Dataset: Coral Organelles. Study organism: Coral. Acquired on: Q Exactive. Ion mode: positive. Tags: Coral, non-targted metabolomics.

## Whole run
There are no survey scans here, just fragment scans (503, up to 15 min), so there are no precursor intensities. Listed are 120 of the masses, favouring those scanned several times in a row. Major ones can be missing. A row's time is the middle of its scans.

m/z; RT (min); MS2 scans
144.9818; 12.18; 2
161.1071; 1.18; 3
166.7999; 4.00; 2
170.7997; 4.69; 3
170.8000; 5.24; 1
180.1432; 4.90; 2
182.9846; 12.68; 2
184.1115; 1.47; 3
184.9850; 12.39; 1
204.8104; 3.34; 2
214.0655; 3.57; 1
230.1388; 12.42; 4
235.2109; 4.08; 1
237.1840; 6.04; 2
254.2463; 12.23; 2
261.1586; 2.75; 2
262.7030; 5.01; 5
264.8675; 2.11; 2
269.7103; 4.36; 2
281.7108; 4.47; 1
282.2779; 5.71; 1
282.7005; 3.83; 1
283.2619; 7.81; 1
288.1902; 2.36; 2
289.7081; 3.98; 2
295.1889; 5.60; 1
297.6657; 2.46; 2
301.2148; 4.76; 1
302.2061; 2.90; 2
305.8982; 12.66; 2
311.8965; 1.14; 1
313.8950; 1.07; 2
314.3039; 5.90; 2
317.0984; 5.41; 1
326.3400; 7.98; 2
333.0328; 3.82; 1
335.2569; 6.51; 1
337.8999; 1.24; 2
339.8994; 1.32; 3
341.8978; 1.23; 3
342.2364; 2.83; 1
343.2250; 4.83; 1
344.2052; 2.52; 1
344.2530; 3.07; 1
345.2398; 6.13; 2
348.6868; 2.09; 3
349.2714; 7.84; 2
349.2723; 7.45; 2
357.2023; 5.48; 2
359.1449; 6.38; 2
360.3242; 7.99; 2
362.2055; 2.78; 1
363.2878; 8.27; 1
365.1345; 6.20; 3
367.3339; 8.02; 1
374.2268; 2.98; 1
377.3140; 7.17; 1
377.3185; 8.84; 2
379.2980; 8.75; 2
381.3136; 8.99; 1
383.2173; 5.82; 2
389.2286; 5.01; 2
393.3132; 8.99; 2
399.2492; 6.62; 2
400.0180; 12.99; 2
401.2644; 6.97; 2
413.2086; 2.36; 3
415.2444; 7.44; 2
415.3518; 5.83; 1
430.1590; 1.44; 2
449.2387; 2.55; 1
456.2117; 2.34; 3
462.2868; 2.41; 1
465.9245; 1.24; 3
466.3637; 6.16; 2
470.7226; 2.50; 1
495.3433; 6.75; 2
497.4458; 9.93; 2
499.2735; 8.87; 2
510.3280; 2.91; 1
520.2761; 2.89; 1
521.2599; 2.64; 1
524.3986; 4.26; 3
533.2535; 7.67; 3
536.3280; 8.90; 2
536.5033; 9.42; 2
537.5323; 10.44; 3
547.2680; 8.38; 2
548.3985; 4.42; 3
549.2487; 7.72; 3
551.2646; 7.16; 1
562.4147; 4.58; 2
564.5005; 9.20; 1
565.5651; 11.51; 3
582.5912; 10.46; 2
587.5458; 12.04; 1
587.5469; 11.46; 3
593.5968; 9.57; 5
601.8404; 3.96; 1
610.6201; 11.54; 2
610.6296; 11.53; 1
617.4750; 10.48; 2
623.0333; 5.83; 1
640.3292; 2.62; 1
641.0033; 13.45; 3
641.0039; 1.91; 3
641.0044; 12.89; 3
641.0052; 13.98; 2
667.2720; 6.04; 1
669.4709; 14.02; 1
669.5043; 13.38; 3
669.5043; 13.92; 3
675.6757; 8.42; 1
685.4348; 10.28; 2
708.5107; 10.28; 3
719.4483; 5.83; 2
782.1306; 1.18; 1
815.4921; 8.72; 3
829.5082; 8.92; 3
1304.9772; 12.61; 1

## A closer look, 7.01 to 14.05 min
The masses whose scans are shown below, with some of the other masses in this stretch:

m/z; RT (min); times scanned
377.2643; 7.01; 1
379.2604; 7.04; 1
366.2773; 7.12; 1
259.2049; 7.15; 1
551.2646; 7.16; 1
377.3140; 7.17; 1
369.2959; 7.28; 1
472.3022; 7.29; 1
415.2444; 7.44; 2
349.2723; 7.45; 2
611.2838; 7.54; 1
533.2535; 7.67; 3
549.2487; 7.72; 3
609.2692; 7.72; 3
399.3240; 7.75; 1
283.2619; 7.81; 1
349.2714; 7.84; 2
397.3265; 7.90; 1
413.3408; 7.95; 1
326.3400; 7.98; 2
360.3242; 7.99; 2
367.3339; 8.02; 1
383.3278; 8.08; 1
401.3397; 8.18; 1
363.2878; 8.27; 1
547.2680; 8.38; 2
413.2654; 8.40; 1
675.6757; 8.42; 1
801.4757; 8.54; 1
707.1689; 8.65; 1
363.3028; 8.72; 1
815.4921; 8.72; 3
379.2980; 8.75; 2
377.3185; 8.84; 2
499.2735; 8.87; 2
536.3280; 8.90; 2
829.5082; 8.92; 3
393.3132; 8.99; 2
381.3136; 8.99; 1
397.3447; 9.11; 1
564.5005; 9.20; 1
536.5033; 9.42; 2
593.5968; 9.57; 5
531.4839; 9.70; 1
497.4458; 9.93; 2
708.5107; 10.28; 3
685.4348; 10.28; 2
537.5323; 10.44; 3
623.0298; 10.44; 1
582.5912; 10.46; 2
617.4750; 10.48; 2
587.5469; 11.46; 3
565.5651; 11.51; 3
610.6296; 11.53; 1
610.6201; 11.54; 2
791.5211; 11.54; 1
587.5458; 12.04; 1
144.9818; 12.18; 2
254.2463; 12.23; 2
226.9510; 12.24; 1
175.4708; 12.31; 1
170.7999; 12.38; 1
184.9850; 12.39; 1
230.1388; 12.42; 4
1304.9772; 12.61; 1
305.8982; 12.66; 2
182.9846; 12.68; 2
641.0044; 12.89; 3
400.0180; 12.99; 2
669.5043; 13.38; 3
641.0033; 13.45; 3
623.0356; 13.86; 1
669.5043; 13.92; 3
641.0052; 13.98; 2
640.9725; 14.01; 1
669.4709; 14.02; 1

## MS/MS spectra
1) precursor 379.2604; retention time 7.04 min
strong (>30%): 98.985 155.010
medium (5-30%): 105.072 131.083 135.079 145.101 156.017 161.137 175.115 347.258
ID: By mass alone: 145.101 C11H13+. Candidate ion formulas, none certain: C19H40O5P+ 0.21.

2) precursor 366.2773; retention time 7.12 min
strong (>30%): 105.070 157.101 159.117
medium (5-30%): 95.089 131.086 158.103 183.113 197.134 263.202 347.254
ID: Candidate ion formulas, none certain: C18H41NO4P+ 0.75. Top candidate: [M+H]+ of C18H40NO4P. Under C18H41NO4P+: assigned product ions: 159.117 C12H15+, 157.101 C12H13+, 131.086 C10H11+, 105.070 C8H9+.

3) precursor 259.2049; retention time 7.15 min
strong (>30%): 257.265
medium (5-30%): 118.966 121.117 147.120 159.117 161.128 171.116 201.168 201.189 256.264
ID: By mass alone: 171.116 C13H15+, 159.117 C12H15+.

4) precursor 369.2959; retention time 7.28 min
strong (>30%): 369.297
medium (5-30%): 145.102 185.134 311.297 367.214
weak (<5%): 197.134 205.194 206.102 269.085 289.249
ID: By mass alone: 145.102 C11H13+.

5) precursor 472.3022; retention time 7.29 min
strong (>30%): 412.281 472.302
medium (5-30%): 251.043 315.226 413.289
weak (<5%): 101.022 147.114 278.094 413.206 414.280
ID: Likely formula C26H43NO5 ([M+Na]+, ion C26H43NNaO5+).

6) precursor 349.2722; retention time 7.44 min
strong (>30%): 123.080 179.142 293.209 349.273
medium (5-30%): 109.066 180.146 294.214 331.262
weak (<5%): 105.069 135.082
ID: Likely formula C22H36O3 ([M+H]+, ion C22H37O3+). A better scan would help confirm this.
Fragment ions: 105.069: C8H9+ | 109.066: C7H9O+ | 123.080: C8H11O+ | 179.142: C12H19O+ | 349.273: C22H37O3+ precursor

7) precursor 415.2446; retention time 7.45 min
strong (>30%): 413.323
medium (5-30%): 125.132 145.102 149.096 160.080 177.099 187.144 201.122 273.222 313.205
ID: By mass alone: 149.096 C10H13O+, 125.132 C9H17+.

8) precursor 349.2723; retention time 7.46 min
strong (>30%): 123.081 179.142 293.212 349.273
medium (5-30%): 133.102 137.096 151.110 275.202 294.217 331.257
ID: Likely formula C22H36O3 ([M+H]+, ion C22H37O3+).
Fragment ions: 123.081: C8H11O+ | 133.102: C10H13+ | 137.096: C9H13O+ | 179.142: C12H19O+ | 275.202: C18H27O2+ (loss of C4H10O) | 293.212: C18H29O3+ (loss of C4H8) | 349.273: C22H37O3+ precursor

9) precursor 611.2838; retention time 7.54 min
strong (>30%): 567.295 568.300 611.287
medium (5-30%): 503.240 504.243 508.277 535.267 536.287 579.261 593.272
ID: Likely formula C35H38N4O6 ([M+H]+, ion C35H39N4O6+).
Fragment ions: 503.240: C29H33N3O5+• | 567.295: C34H39N4O4+ (loss of CO2) | 579.261: C34H35N4O5+ (loss of CH4O) | 611.287: C35H39N4O6+ precursor
Chance of each structure for C35H38N4O6 [M+H]+: CCC1c2cc3[nH]c4c(c3C)C(=O)C(C(=O)O)c4c3nc(cc4[nH]c(cc(n2)C1C)c(C(C)=O)c4C)C(C)C3CCC(=O)OC: 23% | other: 77%

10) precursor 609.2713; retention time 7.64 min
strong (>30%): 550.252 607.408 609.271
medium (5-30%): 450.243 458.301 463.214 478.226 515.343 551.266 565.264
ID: Best ion formula, uncertain: C35H37N4O6+. A better scan would help confirm this.

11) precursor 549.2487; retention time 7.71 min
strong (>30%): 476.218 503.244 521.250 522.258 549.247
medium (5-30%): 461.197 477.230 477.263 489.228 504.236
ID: Best ion formula, uncertain: C33H33N4O4+. A better scan would help confirm this.

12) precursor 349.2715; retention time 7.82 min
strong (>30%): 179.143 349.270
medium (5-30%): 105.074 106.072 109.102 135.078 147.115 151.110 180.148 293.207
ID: By mass alone: 109.102 C8H13+. Candidate ion formulas, none certain: C20H38NaO3+ 0.09.

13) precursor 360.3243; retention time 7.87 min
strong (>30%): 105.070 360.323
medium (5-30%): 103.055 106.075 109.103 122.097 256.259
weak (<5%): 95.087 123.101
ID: [M+H]+ of C24H41NO; probably C16 0 N-Acyl 2-phenylethylamine, CCCCCCCCCCCCCCCC(=O)NCCc1ccccc1 or a near isomer. Likely class: Fatty Acyls.
Fragment ions: 103.055: C8H7+ | 105.070: C8H9+ | 122.097: C8H12N+ | 360.323: C24H42NO+ precursor

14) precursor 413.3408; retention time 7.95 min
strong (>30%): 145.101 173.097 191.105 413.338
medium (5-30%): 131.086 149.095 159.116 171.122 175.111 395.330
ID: Best ion formula, uncertain: C28H45O2+.

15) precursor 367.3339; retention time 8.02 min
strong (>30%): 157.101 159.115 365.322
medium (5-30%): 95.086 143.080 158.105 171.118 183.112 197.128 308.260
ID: Neutral losses: C3H9N to 308.260. By mass alone: 157.101 C12H13+, 95.086 C7H11+.

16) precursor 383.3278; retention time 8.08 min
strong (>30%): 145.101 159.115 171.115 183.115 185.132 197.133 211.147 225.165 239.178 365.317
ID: Neutral losses: H2O to 365.317. By mass alone: 145.101 C11H13+.

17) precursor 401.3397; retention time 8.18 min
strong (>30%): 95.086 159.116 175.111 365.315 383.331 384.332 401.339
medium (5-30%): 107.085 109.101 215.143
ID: By mass alone: 107.085 C8H11+.

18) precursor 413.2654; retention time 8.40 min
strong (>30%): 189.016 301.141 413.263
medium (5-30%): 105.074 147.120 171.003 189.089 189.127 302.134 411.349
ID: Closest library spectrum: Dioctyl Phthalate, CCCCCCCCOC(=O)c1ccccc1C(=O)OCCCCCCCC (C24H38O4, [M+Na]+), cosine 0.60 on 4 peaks; too weak to name it.

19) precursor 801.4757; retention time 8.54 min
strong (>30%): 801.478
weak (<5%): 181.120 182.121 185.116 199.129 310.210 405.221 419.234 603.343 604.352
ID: Best ion formula, uncertain: C43H70NaO12+. A better scan would help confirm this.

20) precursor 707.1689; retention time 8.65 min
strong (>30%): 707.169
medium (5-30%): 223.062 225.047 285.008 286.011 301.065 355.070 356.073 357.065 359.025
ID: Not annotated.

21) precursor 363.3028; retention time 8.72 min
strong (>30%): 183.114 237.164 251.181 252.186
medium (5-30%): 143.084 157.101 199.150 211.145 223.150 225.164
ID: By mass alone: 157.101 C12H13+.

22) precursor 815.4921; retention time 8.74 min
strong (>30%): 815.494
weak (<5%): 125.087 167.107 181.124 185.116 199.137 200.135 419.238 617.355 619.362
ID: Best ion formula, uncertain: C44H72NaO12+. A better scan would help confirm this.

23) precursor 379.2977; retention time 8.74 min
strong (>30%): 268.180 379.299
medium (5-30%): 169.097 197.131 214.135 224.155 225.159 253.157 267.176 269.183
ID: Candidate ion formulas, none certain: C20H44O4P+ 0.11.

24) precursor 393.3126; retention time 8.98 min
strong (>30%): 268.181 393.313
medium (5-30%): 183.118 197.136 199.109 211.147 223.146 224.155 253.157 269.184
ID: Candidate ion formulas, none certain: C21H46O4P+ 0.13.

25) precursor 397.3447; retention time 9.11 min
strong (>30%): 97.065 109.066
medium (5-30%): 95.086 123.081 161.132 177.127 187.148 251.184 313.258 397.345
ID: By mass alone: 161.132 C12H17+, 123.081 C8H11O+, 97.065 C6H9O+.

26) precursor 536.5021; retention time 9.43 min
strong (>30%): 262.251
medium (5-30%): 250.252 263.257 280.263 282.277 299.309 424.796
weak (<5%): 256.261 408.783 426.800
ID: Best ion formula, uncertain: C34H66NO3+. A better scan would help confirm this.

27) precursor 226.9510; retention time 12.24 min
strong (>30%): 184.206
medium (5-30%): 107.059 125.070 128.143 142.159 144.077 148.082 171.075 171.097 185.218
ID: Not annotated.

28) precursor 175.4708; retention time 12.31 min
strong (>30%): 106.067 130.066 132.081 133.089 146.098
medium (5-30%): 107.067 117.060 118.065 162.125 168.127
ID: No annotation.

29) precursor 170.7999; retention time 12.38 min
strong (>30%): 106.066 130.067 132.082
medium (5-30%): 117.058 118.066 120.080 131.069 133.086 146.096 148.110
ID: Unassigned.

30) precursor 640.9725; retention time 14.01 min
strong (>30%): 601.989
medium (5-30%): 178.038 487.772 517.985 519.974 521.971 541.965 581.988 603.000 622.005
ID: Likely inorganic or metal-containing ion.

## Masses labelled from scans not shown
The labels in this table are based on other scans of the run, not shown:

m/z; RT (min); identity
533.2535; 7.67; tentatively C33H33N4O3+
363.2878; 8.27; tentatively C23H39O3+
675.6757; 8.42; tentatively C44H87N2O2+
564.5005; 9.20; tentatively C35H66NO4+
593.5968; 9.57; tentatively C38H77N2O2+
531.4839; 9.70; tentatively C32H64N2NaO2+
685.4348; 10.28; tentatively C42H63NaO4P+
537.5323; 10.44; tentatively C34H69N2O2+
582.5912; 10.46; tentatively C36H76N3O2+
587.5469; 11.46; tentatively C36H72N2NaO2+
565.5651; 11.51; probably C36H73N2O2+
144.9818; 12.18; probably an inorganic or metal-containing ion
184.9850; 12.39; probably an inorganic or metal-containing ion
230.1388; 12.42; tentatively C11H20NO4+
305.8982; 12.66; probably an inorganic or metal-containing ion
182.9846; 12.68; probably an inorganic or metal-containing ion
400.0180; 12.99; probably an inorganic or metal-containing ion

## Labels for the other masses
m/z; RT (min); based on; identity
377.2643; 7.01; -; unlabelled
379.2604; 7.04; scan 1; unlabelled
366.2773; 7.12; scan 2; unlabelled
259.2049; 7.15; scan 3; unlabelled
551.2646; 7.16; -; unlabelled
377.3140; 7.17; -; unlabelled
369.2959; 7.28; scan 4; unlabelled
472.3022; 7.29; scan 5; probably C26H43NO5 [M+Na]+
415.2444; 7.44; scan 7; unlabelled
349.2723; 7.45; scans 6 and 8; probably C22H36O3 [M+H]+
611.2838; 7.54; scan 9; probably C35H38N4O6 [M+H]+
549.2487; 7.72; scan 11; tentatively C33H33N4O4+
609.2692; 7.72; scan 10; tentatively C35H37N4O6+
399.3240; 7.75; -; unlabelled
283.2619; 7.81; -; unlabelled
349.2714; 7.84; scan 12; unlabelled
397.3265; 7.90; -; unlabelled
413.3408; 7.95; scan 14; tentatively C28H45O2+
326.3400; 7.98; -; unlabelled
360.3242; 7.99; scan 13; likely C16 0 N-Acyl 2-phenylethylamine or an isomer, C24H41NO [M+H]+
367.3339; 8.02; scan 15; unlabelled
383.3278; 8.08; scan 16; unlabelled
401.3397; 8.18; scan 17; unlabelled
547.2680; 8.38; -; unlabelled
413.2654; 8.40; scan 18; unlabelled
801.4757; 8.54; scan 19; tentatively C43H70NaO12+
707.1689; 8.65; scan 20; unlabelled
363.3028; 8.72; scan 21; unlabelled
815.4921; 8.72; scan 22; tentatively C44H72NaO12+
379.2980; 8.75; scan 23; unlabelled
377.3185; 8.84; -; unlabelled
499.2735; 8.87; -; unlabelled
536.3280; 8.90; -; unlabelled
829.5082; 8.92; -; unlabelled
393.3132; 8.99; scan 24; unlabelled
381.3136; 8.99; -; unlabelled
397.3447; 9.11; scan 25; unlabelled
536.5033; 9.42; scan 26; tentatively C34H66NO3+
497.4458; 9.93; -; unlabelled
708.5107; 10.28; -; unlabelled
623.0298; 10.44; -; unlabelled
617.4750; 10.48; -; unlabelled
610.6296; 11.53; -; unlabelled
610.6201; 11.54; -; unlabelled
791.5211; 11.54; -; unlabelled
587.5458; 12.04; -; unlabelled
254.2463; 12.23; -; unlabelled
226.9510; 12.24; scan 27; unlabelled
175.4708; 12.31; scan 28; unlabelled
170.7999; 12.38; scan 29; unlabelled
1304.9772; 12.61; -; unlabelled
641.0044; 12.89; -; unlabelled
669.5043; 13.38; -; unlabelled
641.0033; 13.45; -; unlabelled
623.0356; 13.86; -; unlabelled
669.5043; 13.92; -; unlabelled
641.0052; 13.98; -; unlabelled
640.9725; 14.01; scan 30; probably an inorganic or metal-containing ion
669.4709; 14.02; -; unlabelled